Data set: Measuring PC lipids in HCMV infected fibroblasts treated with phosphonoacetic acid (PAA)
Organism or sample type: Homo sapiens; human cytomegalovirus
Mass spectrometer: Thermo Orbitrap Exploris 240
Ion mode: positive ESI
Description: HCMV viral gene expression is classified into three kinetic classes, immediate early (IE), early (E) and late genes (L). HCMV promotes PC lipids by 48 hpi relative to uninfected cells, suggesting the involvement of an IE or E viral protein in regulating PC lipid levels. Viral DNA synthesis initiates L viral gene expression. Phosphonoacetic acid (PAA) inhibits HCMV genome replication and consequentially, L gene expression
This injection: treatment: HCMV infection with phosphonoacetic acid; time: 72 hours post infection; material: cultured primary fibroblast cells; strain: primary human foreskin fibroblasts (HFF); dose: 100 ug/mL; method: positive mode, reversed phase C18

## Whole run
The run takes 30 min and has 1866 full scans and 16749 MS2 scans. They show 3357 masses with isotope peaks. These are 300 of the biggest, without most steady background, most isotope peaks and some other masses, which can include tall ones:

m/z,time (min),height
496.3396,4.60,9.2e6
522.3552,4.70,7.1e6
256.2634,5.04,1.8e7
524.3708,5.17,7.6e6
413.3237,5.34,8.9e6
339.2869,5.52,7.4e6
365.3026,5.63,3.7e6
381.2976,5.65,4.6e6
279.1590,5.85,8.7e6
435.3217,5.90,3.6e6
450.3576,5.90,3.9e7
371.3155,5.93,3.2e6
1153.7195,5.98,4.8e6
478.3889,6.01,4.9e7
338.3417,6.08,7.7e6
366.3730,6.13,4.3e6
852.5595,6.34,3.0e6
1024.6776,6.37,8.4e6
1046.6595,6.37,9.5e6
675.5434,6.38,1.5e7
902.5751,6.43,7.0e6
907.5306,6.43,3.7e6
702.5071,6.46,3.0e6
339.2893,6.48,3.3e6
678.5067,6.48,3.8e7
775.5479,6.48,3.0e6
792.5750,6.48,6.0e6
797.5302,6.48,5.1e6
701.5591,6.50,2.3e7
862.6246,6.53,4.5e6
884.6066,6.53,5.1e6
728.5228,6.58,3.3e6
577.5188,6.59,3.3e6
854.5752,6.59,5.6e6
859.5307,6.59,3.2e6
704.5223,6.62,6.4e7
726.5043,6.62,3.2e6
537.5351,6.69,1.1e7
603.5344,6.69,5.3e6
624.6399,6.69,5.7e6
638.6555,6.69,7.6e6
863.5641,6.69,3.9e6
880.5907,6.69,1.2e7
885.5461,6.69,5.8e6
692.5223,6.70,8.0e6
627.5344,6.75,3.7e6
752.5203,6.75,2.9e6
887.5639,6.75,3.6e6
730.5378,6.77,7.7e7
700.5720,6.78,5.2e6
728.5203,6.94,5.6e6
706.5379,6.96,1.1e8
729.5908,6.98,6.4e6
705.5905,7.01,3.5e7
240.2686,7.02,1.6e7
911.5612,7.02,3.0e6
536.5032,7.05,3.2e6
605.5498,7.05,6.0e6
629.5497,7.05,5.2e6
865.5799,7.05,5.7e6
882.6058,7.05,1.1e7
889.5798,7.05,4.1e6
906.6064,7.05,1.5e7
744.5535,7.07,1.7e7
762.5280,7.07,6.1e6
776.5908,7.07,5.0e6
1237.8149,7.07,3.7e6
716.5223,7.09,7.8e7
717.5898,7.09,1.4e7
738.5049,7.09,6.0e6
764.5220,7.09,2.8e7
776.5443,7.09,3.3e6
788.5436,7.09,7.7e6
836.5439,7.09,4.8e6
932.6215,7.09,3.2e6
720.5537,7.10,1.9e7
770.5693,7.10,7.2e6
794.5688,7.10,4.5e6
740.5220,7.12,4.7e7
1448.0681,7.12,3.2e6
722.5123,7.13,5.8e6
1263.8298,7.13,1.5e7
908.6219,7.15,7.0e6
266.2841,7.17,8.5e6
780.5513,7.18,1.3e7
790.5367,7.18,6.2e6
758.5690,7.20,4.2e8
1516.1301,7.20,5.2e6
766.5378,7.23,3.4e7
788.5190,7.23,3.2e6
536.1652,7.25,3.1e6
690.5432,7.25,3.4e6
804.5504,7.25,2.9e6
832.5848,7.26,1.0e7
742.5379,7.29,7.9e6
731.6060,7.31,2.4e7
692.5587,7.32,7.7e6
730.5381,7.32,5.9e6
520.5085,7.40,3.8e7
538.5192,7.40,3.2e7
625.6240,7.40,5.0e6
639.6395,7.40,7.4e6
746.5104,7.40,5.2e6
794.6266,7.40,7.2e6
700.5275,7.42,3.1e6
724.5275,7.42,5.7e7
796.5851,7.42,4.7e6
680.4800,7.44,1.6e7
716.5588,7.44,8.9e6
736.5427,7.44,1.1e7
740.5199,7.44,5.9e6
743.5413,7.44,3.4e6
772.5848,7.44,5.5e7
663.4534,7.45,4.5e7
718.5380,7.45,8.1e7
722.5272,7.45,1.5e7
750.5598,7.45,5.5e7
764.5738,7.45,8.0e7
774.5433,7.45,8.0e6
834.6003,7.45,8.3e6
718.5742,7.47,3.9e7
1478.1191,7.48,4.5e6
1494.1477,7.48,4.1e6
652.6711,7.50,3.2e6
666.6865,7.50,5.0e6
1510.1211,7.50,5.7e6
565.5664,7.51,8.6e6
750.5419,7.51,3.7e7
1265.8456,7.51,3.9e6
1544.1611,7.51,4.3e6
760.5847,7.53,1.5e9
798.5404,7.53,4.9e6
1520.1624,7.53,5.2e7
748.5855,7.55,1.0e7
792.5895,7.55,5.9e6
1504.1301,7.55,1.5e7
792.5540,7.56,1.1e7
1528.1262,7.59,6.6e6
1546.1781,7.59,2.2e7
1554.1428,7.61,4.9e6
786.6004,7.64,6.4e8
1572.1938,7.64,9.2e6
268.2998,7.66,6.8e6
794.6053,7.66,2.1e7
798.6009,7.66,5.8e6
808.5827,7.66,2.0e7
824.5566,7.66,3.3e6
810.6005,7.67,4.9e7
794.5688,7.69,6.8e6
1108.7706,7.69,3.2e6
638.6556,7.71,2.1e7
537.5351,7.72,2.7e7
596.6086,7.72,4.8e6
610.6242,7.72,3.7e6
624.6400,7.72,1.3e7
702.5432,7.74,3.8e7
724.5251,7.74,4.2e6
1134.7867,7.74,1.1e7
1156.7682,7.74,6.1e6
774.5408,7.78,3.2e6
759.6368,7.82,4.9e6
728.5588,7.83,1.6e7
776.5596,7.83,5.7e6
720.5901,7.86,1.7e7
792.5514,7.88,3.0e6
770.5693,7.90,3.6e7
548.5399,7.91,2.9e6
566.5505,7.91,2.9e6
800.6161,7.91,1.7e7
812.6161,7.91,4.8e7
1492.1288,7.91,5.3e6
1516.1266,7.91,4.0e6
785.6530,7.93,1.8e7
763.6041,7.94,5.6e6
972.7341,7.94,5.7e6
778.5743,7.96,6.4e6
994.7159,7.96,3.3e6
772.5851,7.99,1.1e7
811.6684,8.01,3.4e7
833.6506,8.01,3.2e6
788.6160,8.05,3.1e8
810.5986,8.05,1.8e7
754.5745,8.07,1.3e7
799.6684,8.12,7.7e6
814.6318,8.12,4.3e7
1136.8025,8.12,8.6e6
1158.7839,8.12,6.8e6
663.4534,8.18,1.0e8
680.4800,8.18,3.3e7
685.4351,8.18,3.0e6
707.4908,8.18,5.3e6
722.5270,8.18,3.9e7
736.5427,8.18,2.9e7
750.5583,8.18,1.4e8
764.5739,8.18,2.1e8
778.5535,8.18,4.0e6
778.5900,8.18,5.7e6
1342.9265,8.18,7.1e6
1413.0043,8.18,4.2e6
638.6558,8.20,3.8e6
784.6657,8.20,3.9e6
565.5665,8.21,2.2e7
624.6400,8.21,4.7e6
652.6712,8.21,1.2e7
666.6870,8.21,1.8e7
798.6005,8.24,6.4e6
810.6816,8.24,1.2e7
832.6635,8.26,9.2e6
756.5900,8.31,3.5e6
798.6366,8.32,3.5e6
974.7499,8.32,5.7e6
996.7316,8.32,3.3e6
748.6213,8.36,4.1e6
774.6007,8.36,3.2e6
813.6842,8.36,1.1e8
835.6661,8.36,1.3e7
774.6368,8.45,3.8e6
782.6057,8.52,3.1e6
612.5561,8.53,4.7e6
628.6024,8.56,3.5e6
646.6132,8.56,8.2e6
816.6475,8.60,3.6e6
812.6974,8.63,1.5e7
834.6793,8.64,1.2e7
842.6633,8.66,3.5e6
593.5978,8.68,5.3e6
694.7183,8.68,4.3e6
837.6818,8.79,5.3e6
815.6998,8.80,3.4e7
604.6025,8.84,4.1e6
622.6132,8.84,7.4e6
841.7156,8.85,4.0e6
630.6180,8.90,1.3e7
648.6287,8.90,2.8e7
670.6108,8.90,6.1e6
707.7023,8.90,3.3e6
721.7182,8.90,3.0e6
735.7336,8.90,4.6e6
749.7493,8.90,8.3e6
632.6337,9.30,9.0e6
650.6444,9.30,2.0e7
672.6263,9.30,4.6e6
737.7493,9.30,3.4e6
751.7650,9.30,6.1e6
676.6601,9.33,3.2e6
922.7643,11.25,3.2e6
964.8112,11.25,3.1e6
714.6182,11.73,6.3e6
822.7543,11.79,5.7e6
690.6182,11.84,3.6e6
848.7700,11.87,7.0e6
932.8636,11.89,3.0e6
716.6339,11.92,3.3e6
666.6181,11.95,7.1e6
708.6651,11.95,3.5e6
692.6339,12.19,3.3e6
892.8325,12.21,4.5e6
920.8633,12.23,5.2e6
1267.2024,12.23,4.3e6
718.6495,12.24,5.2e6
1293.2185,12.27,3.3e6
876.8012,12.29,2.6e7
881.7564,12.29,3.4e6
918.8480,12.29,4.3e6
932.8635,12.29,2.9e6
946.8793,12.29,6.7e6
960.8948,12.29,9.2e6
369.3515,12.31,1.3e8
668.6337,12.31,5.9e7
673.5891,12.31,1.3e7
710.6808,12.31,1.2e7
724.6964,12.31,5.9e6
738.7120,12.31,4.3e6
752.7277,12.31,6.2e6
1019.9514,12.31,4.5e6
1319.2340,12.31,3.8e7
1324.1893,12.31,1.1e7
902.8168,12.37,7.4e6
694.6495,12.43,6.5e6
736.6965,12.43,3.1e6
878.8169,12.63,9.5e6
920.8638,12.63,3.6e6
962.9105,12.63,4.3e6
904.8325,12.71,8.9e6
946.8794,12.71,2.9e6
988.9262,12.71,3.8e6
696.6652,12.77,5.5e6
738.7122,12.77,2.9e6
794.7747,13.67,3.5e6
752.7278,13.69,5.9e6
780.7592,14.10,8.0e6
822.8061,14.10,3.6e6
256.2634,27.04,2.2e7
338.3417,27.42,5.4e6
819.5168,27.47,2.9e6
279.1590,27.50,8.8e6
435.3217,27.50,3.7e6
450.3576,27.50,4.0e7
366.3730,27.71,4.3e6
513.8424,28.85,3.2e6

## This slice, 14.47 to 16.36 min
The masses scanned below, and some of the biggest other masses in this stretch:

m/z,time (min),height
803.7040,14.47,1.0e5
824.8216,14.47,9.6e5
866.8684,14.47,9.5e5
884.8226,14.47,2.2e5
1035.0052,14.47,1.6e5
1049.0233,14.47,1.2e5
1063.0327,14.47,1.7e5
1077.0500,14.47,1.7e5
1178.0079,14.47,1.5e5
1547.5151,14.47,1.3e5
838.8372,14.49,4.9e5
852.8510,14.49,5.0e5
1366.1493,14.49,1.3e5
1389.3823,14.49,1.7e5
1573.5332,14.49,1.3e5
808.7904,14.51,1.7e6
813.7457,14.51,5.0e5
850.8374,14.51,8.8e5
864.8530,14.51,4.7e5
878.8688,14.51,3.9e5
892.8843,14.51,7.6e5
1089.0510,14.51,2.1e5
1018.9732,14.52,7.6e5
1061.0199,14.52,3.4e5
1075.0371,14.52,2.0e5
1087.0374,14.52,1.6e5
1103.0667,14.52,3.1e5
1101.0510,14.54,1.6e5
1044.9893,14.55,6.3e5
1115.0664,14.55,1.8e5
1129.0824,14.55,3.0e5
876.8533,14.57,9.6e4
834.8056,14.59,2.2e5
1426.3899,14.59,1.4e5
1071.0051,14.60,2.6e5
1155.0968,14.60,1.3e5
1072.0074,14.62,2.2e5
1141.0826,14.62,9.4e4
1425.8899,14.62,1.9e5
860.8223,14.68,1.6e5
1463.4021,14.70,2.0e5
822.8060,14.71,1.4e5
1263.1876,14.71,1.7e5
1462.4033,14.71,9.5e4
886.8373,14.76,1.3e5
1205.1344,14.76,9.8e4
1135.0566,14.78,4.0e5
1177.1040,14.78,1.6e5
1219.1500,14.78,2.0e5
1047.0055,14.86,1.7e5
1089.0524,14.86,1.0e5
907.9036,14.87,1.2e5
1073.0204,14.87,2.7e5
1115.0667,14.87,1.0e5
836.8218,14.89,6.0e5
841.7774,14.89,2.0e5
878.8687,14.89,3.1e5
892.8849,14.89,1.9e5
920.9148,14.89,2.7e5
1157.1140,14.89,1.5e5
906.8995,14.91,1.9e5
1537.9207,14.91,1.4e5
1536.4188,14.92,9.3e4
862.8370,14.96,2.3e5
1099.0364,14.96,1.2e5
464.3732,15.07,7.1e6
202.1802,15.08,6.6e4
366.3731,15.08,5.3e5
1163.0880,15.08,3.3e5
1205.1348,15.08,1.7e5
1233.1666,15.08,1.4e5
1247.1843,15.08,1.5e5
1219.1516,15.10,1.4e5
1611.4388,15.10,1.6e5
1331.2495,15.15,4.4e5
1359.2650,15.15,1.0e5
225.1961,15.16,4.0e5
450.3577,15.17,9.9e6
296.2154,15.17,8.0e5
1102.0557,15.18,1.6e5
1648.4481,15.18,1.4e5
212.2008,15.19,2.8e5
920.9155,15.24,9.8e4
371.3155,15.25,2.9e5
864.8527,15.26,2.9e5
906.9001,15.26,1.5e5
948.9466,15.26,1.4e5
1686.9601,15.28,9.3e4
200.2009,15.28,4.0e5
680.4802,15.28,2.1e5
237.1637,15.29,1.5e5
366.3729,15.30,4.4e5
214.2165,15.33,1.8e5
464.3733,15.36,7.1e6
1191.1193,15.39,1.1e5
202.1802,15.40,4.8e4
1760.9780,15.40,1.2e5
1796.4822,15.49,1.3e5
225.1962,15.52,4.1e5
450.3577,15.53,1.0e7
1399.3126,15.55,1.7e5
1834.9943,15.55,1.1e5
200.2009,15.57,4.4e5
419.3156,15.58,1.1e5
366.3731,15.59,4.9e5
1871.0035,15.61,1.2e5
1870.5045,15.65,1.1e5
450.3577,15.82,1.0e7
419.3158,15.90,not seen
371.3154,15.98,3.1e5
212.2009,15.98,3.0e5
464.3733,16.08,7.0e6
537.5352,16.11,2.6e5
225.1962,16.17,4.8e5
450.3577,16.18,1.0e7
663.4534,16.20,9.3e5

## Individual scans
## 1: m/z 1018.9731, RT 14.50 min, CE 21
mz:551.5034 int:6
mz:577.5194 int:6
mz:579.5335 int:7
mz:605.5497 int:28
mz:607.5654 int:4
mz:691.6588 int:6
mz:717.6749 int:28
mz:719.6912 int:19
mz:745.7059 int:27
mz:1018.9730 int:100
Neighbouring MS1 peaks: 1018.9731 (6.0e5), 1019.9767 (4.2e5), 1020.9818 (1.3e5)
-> [M+NH4]+ of TG 62:1, C65H124O6 (rule-based lipid annotation). Only the total of carbons and double bonds is known.
Peak formulas, by exact mass: 577.5194 C37H69O4+; 579.5335 C37H71O4+; 605.5497 C39H73O4+; 607.5654 C39H75O4+; 691.6588 C45H87O4+; 717.6749 C47H89O4+; 719.6912 C47H91O4+; 745.7059 C49H93O4+; 1018.9730 C65H128NO6+ precursor

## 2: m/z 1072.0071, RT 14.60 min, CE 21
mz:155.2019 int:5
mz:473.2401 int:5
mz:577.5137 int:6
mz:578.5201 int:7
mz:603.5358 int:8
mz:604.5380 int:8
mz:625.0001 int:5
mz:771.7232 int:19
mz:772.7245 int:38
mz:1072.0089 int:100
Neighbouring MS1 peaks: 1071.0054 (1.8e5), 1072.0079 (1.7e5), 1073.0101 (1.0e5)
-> The ion is C69H132NO6+. What was isolated is the M+1 isotope of that ion.

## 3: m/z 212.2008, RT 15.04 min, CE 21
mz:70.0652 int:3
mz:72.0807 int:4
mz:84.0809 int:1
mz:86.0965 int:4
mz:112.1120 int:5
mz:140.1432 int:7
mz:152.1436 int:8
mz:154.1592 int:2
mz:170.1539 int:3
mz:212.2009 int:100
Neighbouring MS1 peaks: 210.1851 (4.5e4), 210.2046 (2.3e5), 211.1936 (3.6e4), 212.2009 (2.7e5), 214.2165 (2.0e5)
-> The ion is C13H26NO+.
Peak formulas, by exact mass: 70.0652 C4H8N+; 72.0807 C4H10N+; 84.0809 C5H10N+; 86.0965 C5H12N+; 112.1120 C7H14N+; 140.1432 C9H18N+; 152.1436 C10H18N+; 154.1592 C10H20N+; 170.1539 C10H20NO+; 212.2009 C13H26NO+ precursor

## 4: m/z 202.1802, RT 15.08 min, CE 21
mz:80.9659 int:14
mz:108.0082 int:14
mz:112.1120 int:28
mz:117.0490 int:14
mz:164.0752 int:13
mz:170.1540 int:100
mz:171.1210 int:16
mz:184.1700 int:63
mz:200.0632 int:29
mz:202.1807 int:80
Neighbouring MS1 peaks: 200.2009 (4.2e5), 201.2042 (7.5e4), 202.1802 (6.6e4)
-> Ion C11H24NO2+, likely [M+H]+ of C11H23NO2; structure open.
Structure candidates for C11H23NO2 [M+H]+, most likely first: 11% 11-aminoundecanoicacid, NCCCCCCCCCCC(=O)O; 89% none of these
Peak formulas, by exact mass: 112.1120 C7H14N+; 170.1540 C10H20NO+; 184.1700 C11H22NO+; 202.1807 C11H24NO2+ precursor

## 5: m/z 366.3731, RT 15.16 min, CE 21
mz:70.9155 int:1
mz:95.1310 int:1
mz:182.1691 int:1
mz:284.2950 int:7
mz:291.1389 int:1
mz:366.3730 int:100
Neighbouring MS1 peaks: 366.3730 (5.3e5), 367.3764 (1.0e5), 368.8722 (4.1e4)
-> The ion is C24H48NO+.
Structure candidates for C24H47NO [M+H]+, most likely first: 14% N-cyclohexyloctadecanamide, CCCCCCCCCCCCCCCCCC(=O)NC1CCCCC1; 86% none of these
Peak formulas, by exact mass: 284.2950 C18H38NO+; 366.3730 C24H48NO+ precursor

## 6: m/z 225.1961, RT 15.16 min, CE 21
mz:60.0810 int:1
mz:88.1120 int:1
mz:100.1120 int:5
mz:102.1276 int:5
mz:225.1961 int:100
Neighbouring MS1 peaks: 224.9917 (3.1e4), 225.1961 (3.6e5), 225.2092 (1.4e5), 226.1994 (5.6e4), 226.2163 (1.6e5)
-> Best structure, with high confidence: Dicyclohexylurea, O=C(NC1CCCCC1)NC1CCCCC1 (C13H24N2O, [M+H]+).
Structure candidates for C13H24N2O [M+H]+, most likely first: 92% Dicyclohexylurea, O=C(NC1CCCCC1)NC1CCCCC1; 8% none of these
Peak formulas, by exact mass: 60.0810 C3H10N+; 88.1120 C5H14N+; 100.1120 C6H14N+ from *NC1CCCCC1; 102.1276 C6H16N+; 225.1961 C13H25N2O+ precursor

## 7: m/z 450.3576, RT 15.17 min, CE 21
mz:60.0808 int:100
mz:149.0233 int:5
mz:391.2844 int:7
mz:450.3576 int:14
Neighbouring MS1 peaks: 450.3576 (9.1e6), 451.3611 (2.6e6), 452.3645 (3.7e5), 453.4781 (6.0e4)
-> The ion is C27H48NO4+.
Peak formulas, by exact mass: 60.0808 C3H10N+; 149.0233 C8H5O3+; 391.2844 C24H39O4+; 450.3576 C27H48NO4+ precursor

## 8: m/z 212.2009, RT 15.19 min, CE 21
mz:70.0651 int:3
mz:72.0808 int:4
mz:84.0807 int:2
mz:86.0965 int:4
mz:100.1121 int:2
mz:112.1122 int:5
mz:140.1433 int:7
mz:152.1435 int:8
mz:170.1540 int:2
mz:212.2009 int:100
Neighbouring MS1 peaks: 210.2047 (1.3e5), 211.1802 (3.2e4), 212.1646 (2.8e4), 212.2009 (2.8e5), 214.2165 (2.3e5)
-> The ion is C13H26NO+.
Peak formulas, by exact mass: 70.0651 C4H8N+; 72.0808 C4H10N+; 84.0807 C5H10N+; 86.0965 C5H12N+; 100.1121 C6H14N+; 112.1122 C7H14N+; 140.1433 C9H18N+; 152.1435 C10H18N+; 170.1540 C10H20NO+; 212.2009 C13H26NO+ precursor

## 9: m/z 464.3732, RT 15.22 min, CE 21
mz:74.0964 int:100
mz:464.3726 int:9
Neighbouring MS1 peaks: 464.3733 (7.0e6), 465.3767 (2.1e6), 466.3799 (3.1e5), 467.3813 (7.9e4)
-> Ion formula probably C28H50NO4+.
Peak formulas, by exact mass: 74.0964 C4H12N+; 464.3726 C28H50NO4+ precursor

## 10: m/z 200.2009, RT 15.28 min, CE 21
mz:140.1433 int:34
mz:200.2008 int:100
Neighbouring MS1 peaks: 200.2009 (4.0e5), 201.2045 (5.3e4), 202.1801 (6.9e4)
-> Ion C12H26NO+, likely [M+H]+ of C12H25NO; structure open.
Peak formulas, by exact mass: 140.1433 C9H18N+; 200.2008 C12H26NO+ precursor

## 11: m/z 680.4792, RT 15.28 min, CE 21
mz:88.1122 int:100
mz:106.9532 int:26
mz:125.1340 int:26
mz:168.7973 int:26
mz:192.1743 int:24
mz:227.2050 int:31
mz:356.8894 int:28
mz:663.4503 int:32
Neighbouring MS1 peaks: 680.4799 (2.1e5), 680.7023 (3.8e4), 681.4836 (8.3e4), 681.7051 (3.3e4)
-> The ion is C42H67NO4P+. This ion alone may not settle the call.
Peak formulas, by exact mass: 106.9532 CO4P+; 192.1743 C13H22N+

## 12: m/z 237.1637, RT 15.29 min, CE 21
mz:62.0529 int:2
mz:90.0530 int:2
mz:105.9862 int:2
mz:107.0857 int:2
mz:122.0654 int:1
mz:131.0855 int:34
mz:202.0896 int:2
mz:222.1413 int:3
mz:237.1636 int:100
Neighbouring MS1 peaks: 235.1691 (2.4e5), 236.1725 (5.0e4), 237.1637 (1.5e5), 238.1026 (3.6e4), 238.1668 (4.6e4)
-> The ion is C18H21+.
Structure candidates, most likely first: 8% 1,1-bis(3,5-dimethylphenyl)ethanol, Cc1cc(C)cc(C(C)(O)c2cc(C)cc(C)c2)c1 as [M+H-H2O]+; 5% 4-[1-(3,4-dimethylphenyl)ethenyl]-1,2-dimethylbenzene, C=C(c1ccc(C)c(C)c1)c1ccc(C)c(C)c1 as [M+H]+; 4% 1-[1-(3,5-dimethylphenyl)ethenyl]-3,5-dimethylbenzene, C=C(c1cc(C)cc(C)c1)c1cc(C)cc(C)c1 as [M+H]+; 3% 1,1-bis(2,5-dimethylphenyl)ethanol, Cc1ccc(C)c(C(C)(O)c2cc(C)ccc2C)c1 as [M+H-H2O]+; 80% none of these
Peak formulas, by exact mass: 107.0857 C8H11+; 131.0855 C10H11+; 237.1636 C18H21+ precursor

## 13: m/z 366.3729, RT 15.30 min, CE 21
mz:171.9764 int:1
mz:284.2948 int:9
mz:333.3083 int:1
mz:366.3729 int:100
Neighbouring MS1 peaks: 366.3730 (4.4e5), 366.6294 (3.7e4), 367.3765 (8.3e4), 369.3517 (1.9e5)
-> The ion is C24H48NO+.
Peak formulas, by exact mass: 284.2948 C18H38NO+; 366.3729 C24H48NO+ precursor

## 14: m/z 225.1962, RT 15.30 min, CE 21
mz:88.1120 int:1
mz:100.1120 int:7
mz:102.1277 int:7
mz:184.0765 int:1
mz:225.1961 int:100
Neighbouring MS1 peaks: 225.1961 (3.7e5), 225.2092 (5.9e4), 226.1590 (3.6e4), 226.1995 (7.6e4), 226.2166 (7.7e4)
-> Best structure, with high confidence: Dicyclohexylurea, O=C(NC1CCCCC1)NC1CCCCC1 (C13H24N2O, [M+H]+). Likely class: Organic carbonic acids and derivatives.
Structure candidates for C13H24N2O [M+H]+, most likely first: 92% Dicyclohexylurea, O=C(NC1CCCCC1)NC1CCCCC1; 8% none of these
Peak formulas, by exact mass: 88.1120 C5H14N+; 100.1120 C6H14N+ from *NC1CCCCC1; 102.1277 C6H16N+; 225.1961 C13H25N2O+ precursor

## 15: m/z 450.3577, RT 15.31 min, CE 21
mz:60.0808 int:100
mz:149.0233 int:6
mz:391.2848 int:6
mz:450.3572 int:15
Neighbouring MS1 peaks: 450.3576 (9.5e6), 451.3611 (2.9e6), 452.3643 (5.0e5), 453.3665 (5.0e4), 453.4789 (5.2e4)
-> The ion is C27H48NO4+.
Peak formulas, by exact mass: 60.0808 C3H10N+; 149.0233 C8H5O3+; 391.2848 C24H39O4+; 450.3572 C27H48NO4+ precursor

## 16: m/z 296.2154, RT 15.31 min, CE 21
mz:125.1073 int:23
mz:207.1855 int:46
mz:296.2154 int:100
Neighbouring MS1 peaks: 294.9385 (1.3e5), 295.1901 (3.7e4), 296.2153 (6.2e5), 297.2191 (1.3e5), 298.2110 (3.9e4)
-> Ion formula probably C16H30N3S+.
Peak formulas, by exact mass: 125.1073 C7H13N2+; 207.1855 C13H23N2+; 296.2154 C16H30N3S+ precursor

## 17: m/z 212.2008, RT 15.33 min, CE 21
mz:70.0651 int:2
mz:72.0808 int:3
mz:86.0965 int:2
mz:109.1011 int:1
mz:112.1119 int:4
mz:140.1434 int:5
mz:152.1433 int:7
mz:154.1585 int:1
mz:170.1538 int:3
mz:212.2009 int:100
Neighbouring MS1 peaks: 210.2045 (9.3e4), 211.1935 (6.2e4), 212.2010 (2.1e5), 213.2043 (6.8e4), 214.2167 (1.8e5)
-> The ion is C13H26NO+.
Peak formulas, by exact mass: 70.0651 C4H8N+; 72.0808 C4H10N+; 86.0965 C5H12N+; 109.1011 C8H13+; 112.1119 C7H14N+; 140.1434 C9H18N+; 152.1433 C10H18N+; 154.1585 C10H20N+; 170.1538 C10H20NO+; 212.2009 C13H26NO+ precursor

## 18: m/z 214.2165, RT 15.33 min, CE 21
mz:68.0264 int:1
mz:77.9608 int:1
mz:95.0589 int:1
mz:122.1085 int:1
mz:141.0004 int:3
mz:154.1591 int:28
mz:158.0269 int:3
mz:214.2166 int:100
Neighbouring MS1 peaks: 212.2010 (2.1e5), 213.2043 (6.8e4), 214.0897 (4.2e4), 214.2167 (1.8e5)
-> Ion C13H28NO+, likely [M+H]+ of C13H27NO; structure open.
Peak formulas, by exact mass: 154.1591 C10H20N+; 214.2166 C13H28NO+ precursor

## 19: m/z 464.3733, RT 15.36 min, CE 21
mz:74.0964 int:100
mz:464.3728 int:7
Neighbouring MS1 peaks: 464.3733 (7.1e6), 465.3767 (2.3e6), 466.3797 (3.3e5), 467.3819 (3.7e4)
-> Ion formula probably C28H50NO4+.
Peak formulas, by exact mass: 74.0964 C4H12N+; 464.3728 C28H50NO4+ precursor

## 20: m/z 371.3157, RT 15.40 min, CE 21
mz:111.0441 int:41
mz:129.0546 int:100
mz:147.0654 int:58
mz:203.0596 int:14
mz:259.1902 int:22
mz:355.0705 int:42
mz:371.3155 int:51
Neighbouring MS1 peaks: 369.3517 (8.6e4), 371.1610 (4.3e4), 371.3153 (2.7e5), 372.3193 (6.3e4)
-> Ion C22H43O4+, likely [M+H]+ of C22H42O4; structure open.
Peak formulas, by exact mass: 111.0441 C6H7O2+; 129.0546 C6H9O3+; 147.0654 C6H11O4+; 259.1902 C14H27O4+; 371.3155 C22H43O4+ precursor

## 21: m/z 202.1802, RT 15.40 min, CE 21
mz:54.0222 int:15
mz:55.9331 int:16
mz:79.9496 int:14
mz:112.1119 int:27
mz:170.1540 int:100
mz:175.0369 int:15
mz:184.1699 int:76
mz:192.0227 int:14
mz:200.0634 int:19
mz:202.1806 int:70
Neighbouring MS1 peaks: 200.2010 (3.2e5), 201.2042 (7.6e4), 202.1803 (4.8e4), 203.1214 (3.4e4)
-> Ion C11H24NO2+, likely [M+H]+ of C11H23NO2; structure open.
Structure candidates for C11H23NO2 [M+H]+, most likely first: 11% 11-aminoundecanoicacid, NCCCCCCCCCCC(=O)O; 89% none of these
Peak formulas, by exact mass: 112.1119 C7H14N+; 170.1540 C10H20NO+; 184.1699 C11H22NO+; 202.1806 C11H24NO2+ precursor

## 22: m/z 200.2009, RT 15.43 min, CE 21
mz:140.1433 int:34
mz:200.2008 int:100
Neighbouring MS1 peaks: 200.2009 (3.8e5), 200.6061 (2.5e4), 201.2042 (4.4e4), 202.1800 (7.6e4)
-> Ion C12H26NO+, likely [M+H]+ of C12H25NO; structure open.
Peak formulas, by exact mass: 140.1433 C9H18N+; 200.2008 C12H26NO+ precursor

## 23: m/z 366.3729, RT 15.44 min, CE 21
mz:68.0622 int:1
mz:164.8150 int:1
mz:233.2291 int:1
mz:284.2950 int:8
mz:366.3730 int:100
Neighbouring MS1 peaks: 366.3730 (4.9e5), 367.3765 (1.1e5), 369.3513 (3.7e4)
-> The ion is C24H48NO+.
Structure candidates for C24H47NO [M+H]+, most likely first: 10% N-cyclohexyloctadecanamide, CCCCCCCCCCCCCCCCCC(=O)NC1CCCCC1; 90% none of these
Peak formulas, by exact mass: 284.2950 C18H38NO+; 366.3730 C24H48NO+ precursor

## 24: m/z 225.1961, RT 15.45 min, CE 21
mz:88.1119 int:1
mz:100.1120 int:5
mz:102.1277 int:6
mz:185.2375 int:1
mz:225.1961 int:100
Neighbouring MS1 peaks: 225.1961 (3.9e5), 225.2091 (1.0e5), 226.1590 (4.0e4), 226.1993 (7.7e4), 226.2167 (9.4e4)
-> Best structure, with high confidence: Dicyclohexylurea, O=C(NC1CCCCC1)NC1CCCCC1 (C13H24N2O, [M+H]+).
Structure candidates for C13H24N2O [M+H]+, most likely first: 92% Dicyclohexylurea, O=C(NC1CCCCC1)NC1CCCCC1; 8% none of these
Peak formulas, by exact mass: 88.1119 C5H14N+; 100.1120 C6H14N+ from *NC1CCCCC1; 102.1277 C6H16N+; 225.1961 C13H25N2O+ precursor

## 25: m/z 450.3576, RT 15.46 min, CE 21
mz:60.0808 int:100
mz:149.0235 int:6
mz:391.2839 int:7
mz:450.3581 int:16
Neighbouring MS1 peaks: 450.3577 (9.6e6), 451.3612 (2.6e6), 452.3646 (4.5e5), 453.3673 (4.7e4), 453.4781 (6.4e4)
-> The ion is C27H48NO4+.
Peak formulas, by exact mass: 60.0808 C3H10N+; 149.0235 C8H5O3+; 391.2839 C24H39O4+; 450.3581 C27H48NO4+ precursor

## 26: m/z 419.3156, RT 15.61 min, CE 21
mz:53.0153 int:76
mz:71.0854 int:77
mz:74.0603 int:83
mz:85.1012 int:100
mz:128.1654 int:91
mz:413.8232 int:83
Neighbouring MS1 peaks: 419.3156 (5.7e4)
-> Ion C26H43O4+, likely [M+H]+ of C26H42O4; structure open. Much of the strong signal is not assigned to this ion.

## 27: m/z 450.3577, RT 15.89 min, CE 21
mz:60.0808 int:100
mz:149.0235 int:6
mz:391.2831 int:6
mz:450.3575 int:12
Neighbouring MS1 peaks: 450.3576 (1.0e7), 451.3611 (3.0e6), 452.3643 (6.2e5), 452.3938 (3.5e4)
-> The ion is C27H48NO4+.
Peak formulas, by exact mass: 60.0808 C3H10N+; 149.0235 C8H5O3+; 391.2831 C24H39O4+; 450.3575 C27H48NO4+ precursor

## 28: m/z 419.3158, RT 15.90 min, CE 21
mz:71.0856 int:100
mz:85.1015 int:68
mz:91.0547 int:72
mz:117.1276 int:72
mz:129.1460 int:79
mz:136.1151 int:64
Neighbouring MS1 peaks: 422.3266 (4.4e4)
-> Ion C26H43O4+, likely [M+H]+ of C26H42O4; structure open.
Structure candidates for C26H42O4 [M+H]+, most likely first: 35% Diisononyl phthalate, CC(C)CCCCCCOC(=O)c1ccccc1C(=O)OCCCCCCC(C)C; 3% Bis(3,5,5-trimethylhexyl) phthalate, CC(CCOC(=O)c1ccccc1C(=O)OCCC(C)CC(C)(C)C)CC(C)(C)C; 62% none of these
Peak formulas, by exact mass: 71.0856 C5H11+; 85.1015 C6H13+; 91.0547 C7H7+; 117.1276 C7H17O+

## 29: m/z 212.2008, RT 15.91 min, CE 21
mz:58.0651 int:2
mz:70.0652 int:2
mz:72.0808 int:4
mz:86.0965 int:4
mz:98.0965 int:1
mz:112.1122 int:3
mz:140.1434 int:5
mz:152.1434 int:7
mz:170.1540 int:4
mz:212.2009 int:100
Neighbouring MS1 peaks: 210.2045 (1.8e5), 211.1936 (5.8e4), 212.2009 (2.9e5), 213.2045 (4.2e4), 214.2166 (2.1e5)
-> The ion is C13H26NO+.
Peak formulas, by exact mass: 58.0651 C3H8N+; 70.0652 C4H8N+; 72.0808 C4H10N+; 86.0965 C5H12N+; 98.0965 C6H12N+; 112.1122 C7H14N+; 140.1434 C9H18N+; 152.1434 C10H18N+; 170.1540 C10H20NO+; 212.2009 C13H26NO+ precursor

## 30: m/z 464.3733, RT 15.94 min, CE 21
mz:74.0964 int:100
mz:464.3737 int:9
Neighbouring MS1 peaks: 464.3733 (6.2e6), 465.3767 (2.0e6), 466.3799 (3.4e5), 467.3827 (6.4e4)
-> Ion formula probably C28H50NO4+.
Peak formulas, by exact mass: 74.0964 C4H12N+; 464.3737 C28H50NO4+ precursor

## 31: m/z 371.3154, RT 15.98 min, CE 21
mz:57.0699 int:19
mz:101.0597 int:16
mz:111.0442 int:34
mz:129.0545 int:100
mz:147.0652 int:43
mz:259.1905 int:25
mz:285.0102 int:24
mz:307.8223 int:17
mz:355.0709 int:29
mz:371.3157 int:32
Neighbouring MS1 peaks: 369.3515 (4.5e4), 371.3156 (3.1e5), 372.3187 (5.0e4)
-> C22H42O4, [M+H]+: Di(2-ethylhexyl) adipate or an isomer (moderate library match). CCCCC(CC)COC(=O)CCCCC(=O)OCC(CC)CCCC.
Peak formulas, by exact mass: 57.0699 C4H9+; 101.0597 C5H9O2+; 111.0442 C6H7O2+; 129.0545 C6H9O3+; 147.0652 C6H11O4+; 259.1905 C14H27O4+; 371.3157 C22H43O4+ precursor

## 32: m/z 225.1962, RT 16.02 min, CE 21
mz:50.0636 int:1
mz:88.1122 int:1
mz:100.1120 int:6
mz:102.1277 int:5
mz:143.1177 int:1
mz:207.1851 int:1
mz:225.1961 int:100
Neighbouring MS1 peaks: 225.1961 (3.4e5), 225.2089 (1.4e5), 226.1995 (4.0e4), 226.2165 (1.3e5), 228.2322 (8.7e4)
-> Best structure, with high confidence: Dicyclohexylurea, O=C(NC1CCCCC1)NC1CCCCC1 (C13H24N2O, [M+H]+).
Structure candidates for C13H24N2O [M+H]+, most likely first: 92% Dicyclohexylurea, O=C(NC1CCCCC1)NC1CCCCC1; 8% none of these
Peak formulas, by exact mass: 88.1122 C5H14N+; 100.1120 C6H14N+ from *NC1CCCCC1; 102.1277 C6H16N+; 143.1177 C7H15N2O+ from *NC(=O)NC1CCCCC1; 207.1851 C13H23N2+; 225.1961 C13H25N2O+ precursor

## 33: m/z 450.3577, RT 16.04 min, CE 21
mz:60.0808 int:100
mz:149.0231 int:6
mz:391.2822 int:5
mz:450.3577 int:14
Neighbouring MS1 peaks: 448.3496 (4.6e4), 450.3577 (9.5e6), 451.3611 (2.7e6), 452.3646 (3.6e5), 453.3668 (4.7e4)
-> The ion is C27H48NO4+.
Peak formulas, by exact mass: 60.0808 C3H10N+; 149.0231 C8H5O3+; 450.3577 C27H48NO4+ precursor

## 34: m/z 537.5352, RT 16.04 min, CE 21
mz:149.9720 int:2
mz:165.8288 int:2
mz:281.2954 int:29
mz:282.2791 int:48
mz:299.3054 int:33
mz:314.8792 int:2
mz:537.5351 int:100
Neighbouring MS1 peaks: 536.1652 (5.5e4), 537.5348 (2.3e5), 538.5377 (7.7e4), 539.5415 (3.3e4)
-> The ion is C34H69N2O2+.
Peak formulas, by exact mass: 281.2954 C18H37N2+; 282.2791 C18H36NO+; 299.3054 C18H39N2O+; 537.5351 C34H69N2O2+ precursor

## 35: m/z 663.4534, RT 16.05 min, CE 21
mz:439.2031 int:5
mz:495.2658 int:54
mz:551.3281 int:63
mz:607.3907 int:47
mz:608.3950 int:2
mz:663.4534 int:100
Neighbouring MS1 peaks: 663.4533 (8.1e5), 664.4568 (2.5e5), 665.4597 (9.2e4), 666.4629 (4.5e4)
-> C42H63O4P, seen as [M+H]+. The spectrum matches Tris(2,4-di-tert-butylphenyl)phosphate, CC(C)(C)c1ccc(OP(=O)(Oc2ccc(C(C)(C)C)cc2C(C)(C)C)Oc2ccc(C(C)(C)C)cc2C(C)(C)C)c(C(C)(C)C)c1 (MSI level 2).
Peak formulas, by exact mass: 439.2031 C26H32O4P+; 495.2658 C30H40O4P+; 551.3281 C34H48O4P+; 607.3907 C38H56O4P+; 663.4534 C42H64O4P+ precursor

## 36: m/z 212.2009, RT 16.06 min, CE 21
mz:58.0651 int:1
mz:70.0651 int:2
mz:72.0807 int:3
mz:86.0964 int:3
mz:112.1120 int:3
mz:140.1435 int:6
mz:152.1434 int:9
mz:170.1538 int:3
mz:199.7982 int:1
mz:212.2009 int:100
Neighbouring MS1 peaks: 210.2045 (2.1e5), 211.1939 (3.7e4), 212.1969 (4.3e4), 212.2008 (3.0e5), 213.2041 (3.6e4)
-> The ion is C13H26NO+.
Peak formulas, by exact mass: 58.0651 C3H8N+; 70.0651 C4H8N+; 72.0807 C4H10N+; 86.0964 C5H12N+; 112.1120 C7H14N+; 140.1435 C9H18N+; 152.1434 C10H18N+; 170.1538 C10H20NO+; 212.2009 C13H26NO+ precursor

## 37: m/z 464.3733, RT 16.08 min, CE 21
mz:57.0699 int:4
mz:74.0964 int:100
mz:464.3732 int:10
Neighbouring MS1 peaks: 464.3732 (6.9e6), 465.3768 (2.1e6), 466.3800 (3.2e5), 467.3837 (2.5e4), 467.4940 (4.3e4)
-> Ion formula probably C28H50NO4+.
Peak formulas, by exact mass: 74.0964 C4H12N+; 464.3732 C28H50NO4+ precursor

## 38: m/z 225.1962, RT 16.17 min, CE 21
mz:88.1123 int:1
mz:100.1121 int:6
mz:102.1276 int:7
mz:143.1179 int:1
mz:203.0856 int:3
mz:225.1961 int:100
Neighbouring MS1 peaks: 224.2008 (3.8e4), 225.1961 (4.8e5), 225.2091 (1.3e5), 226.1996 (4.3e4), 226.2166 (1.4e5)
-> Best structure, with high confidence: Dicyclohexylurea, O=C(NC1CCCCC1)NC1CCCCC1 (C13H24N2O, [M+H]+).
Structure candidates for C13H24N2O [M+H]+, most likely first: 92% Dicyclohexylurea, O=C(NC1CCCCC1)NC1CCCCC1; 8% none of these
Peak formulas, by exact mass: 88.1123 C5H14N+; 100.1121 C6H14N+ from *NC1CCCCC1; 102.1276 C6H16N+; 143.1179 C7H15N2O+ from *NC(=O)NC1CCCCC1; 225.1961 C13H25N2O+ precursor

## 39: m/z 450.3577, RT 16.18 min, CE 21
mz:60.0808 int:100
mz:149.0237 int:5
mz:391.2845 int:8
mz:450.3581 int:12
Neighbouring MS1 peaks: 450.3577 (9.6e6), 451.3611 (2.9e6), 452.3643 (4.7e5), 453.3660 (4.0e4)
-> The ion is C27H48NO4+.
Peak formulas, by exact mass: 60.0808 C3H10N+; 149.0237 C8H5O3+; 391.2845 C24H39O4+; 450.3581 C27H48NO4+ precursor

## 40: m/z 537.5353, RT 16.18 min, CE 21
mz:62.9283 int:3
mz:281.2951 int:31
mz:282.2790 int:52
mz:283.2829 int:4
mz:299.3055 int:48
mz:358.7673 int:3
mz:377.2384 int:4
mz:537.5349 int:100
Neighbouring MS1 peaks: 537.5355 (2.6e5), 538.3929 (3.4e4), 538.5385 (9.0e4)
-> Ion C34H69N2O2+, likely [M+H]+ of C34H68N2O2; structure open.
Structure candidates for C34H68N2O2 [M+H]+, most likely first: 58% N-[2-(hexadecanoylamino)ethyl]hexadecanamide, CCCCCCCCCCCCCCCC(=O)NCCNC(=O)CCCCCCCCCCCCCCC; 42% none of these
Peak formulas, by exact mass: 281.2951 C18H37N2+; 282.2790 C18H36NO+; 299.3055 C18H39N2O+; 537.5349 C34H69N2O2+ precursor

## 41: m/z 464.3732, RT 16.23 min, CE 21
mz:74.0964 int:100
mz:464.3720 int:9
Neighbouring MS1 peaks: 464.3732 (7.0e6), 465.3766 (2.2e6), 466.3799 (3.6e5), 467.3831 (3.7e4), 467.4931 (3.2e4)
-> Ion formula probably C28H50NO4+.
Peak formulas, by exact mass: 74.0964 C4H12N+; 464.3720 C28H50NO4+ precursor

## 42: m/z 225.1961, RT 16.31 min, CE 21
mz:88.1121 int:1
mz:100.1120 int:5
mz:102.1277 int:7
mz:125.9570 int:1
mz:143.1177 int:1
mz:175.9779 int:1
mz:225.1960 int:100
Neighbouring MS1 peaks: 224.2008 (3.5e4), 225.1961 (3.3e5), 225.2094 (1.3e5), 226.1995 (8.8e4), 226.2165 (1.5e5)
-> Best structure, with high confidence: Dicyclohexylurea, O=C(NC1CCCCC1)NC1CCCCC1 (C13H24N2O, [M+H]+). Likely class: Organic carbonic acids and derivatives.
Structure candidates for C13H24N2O [M+H]+, most likely first: 92% Dicyclohexylurea, O=C(NC1CCCCC1)NC1CCCCC1; 8% none of these
Peak formulas, by exact mass: 88.1121 C5H14N+; 100.1120 C6H14N+ from *NC1CCCCC1; 102.1277 C6H16N+; 143.1177 C7H15N2O+ from *NC(=O)NC1CCCCC1; 225.1960 C13H25N2O+ precursor

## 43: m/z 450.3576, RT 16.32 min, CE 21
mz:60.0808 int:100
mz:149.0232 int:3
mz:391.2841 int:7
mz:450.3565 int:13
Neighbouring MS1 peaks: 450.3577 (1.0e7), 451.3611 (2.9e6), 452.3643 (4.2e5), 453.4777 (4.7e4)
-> The ion is C27H48NO4+.
Peak formulas, by exact mass: 60.0808 C3H10N+; 391.2841 C24H39O4+; 450.3565 C27H48NO4+ precursor

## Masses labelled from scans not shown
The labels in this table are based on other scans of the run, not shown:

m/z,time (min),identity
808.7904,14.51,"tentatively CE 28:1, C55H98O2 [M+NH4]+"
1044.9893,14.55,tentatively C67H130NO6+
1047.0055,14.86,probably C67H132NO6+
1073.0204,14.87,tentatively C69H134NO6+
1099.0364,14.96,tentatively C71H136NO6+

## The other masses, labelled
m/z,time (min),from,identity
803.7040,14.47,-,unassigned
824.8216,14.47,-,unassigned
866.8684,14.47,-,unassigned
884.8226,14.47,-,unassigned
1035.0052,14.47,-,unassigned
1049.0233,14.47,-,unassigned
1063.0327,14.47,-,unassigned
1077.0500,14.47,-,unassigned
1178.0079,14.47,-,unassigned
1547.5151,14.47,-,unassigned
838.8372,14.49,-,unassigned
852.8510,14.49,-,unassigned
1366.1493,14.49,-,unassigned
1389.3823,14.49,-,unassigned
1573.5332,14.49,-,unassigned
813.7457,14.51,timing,probably [M+Na]+ of the molecule that gives 808.7904 (tentatively CE 28:1)
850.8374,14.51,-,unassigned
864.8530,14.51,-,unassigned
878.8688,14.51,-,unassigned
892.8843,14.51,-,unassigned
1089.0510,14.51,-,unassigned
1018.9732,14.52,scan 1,"TG 62:1, C65H124O6 [M+NH4]+"
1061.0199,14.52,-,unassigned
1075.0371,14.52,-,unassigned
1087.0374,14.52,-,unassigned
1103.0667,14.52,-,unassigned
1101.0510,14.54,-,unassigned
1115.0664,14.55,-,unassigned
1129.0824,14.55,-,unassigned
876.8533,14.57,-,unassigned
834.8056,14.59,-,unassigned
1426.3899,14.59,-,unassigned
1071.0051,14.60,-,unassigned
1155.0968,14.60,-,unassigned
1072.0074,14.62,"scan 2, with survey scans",probably an isotope peak of 1071.0051
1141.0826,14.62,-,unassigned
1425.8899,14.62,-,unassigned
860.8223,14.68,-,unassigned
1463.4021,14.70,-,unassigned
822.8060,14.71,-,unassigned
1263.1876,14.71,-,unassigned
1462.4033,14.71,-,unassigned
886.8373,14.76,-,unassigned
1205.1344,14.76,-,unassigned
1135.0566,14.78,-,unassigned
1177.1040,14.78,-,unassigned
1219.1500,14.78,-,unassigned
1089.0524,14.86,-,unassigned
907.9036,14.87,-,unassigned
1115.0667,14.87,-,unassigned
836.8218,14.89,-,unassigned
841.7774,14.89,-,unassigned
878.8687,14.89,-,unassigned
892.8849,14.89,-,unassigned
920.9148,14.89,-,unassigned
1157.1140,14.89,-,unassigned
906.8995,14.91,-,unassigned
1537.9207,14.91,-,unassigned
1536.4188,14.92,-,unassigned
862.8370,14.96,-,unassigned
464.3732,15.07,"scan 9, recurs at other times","tentatively C28H50NO4+ (perhaps background, or a peak's tail)"
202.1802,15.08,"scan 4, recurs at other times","probably C11H23NO2 [M+H]+ (perhaps background, or a peak's tail)"
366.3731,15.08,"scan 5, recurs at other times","C24H48NO+ (perhaps background, or a peak's tail)"
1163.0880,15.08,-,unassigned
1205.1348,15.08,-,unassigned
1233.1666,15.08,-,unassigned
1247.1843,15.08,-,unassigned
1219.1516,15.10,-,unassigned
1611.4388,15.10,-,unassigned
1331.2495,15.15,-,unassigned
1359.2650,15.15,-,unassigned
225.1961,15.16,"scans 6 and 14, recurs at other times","Dicyclohexylurea, C13H24N2O [M+H]+, usually a lab contaminant (perhaps background, or a peak's tail)"
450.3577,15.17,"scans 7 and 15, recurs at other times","C27H48NO4+ (perhaps background, or a peak's tail)"
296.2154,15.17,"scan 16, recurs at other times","tentatively C16H30N3S+ (perhaps background, or a peak's tail)"
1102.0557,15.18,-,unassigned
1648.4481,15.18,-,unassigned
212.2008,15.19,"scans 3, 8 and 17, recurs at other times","C13H26NO+ (perhaps background, or a peak's tail)"
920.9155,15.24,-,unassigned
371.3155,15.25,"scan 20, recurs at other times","probably C22H42O4 [M+H]+ (perhaps background, or a peak's tail)"
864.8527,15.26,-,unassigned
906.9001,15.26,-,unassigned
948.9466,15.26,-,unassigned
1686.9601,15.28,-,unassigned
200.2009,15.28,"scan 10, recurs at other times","probably C12H25NO [M+H]+ (perhaps background, or a peak's tail)"
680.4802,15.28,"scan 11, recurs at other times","probably C42H67NO4P+ (perhaps background, or a peak's tail)"
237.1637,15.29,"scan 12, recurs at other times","C18H21+ (perhaps background, or a peak's tail)"
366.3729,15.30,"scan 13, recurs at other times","C24H48NO+ (perhaps background, or a peak's tail)"
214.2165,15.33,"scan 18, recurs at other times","probably C13H27NO [M+H]+ (perhaps background, or a peak's tail)"
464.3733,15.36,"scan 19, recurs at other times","tentatively C28H50NO4+ (perhaps background, or a peak's tail)"
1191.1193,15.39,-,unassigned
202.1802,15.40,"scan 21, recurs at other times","probably C11H23NO2 [M+H]+ (perhaps background, or a peak's tail)"
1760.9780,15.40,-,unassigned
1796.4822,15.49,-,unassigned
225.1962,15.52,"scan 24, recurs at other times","Dicyclohexylurea, C13H24N2O [M+H]+, usually a lab contaminant (perhaps background, or a peak's tail)"
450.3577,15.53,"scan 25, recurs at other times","C27H48NO4+ (perhaps background, or a peak's tail)"
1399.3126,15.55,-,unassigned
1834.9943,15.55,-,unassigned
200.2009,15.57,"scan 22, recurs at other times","probably C12H25NO [M+H]+ (perhaps background, or a peak's tail)"
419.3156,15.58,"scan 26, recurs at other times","probably C26H42O4 [M+H]+ (the spectrum may be mixed) (perhaps background, or a peak's tail)"
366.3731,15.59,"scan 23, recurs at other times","C24H48NO+ (perhaps background, or a peak's tail)"
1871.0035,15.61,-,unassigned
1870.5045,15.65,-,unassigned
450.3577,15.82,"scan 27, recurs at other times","C27H48NO4+ (perhaps background, or a peak's tail)"
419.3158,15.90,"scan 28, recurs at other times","probably C26H42O4 [M+H]+ (not in the survey scan, so doubtful) (perhaps background, or a peak's tail)"
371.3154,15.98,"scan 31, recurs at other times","tentatively Di(2-ethylhexyl) adipate or an isomer, C22H42O4 [M+H]+, usually a lab contaminant (perhaps background, or a peak's tail)"
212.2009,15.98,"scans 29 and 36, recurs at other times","C13H26NO+ (perhaps background, or a peak's tail)"
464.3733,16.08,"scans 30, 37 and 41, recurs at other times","tentatively C28H50NO4+ (perhaps background, or a peak's tail)"
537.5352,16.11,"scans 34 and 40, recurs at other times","probably C34H68N2O2 [M+H]+ (perhaps background, or a peak's tail)"
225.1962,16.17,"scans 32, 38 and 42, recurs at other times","Dicyclohexylurea, C13H24N2O [M+H]+, usually a lab contaminant (perhaps background, or a peak's tail)"
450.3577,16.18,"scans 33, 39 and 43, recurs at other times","C27H48NO4+ (perhaps background, or a peak's tail)"
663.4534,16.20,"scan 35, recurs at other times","putatively Tris(2,4-di-tert-butylphenyl)phosphate, C42H63O4P [M+H]+, usually a lab contaminant (perhaps background, or a peak's tail)"

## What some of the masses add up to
- At 14.51 min, 2 masses probably come from one molecule, tentatively CE 28:1 (C55H98O2): 808.7904 [M+NH4]+ and 813.7457 [M+Na]+.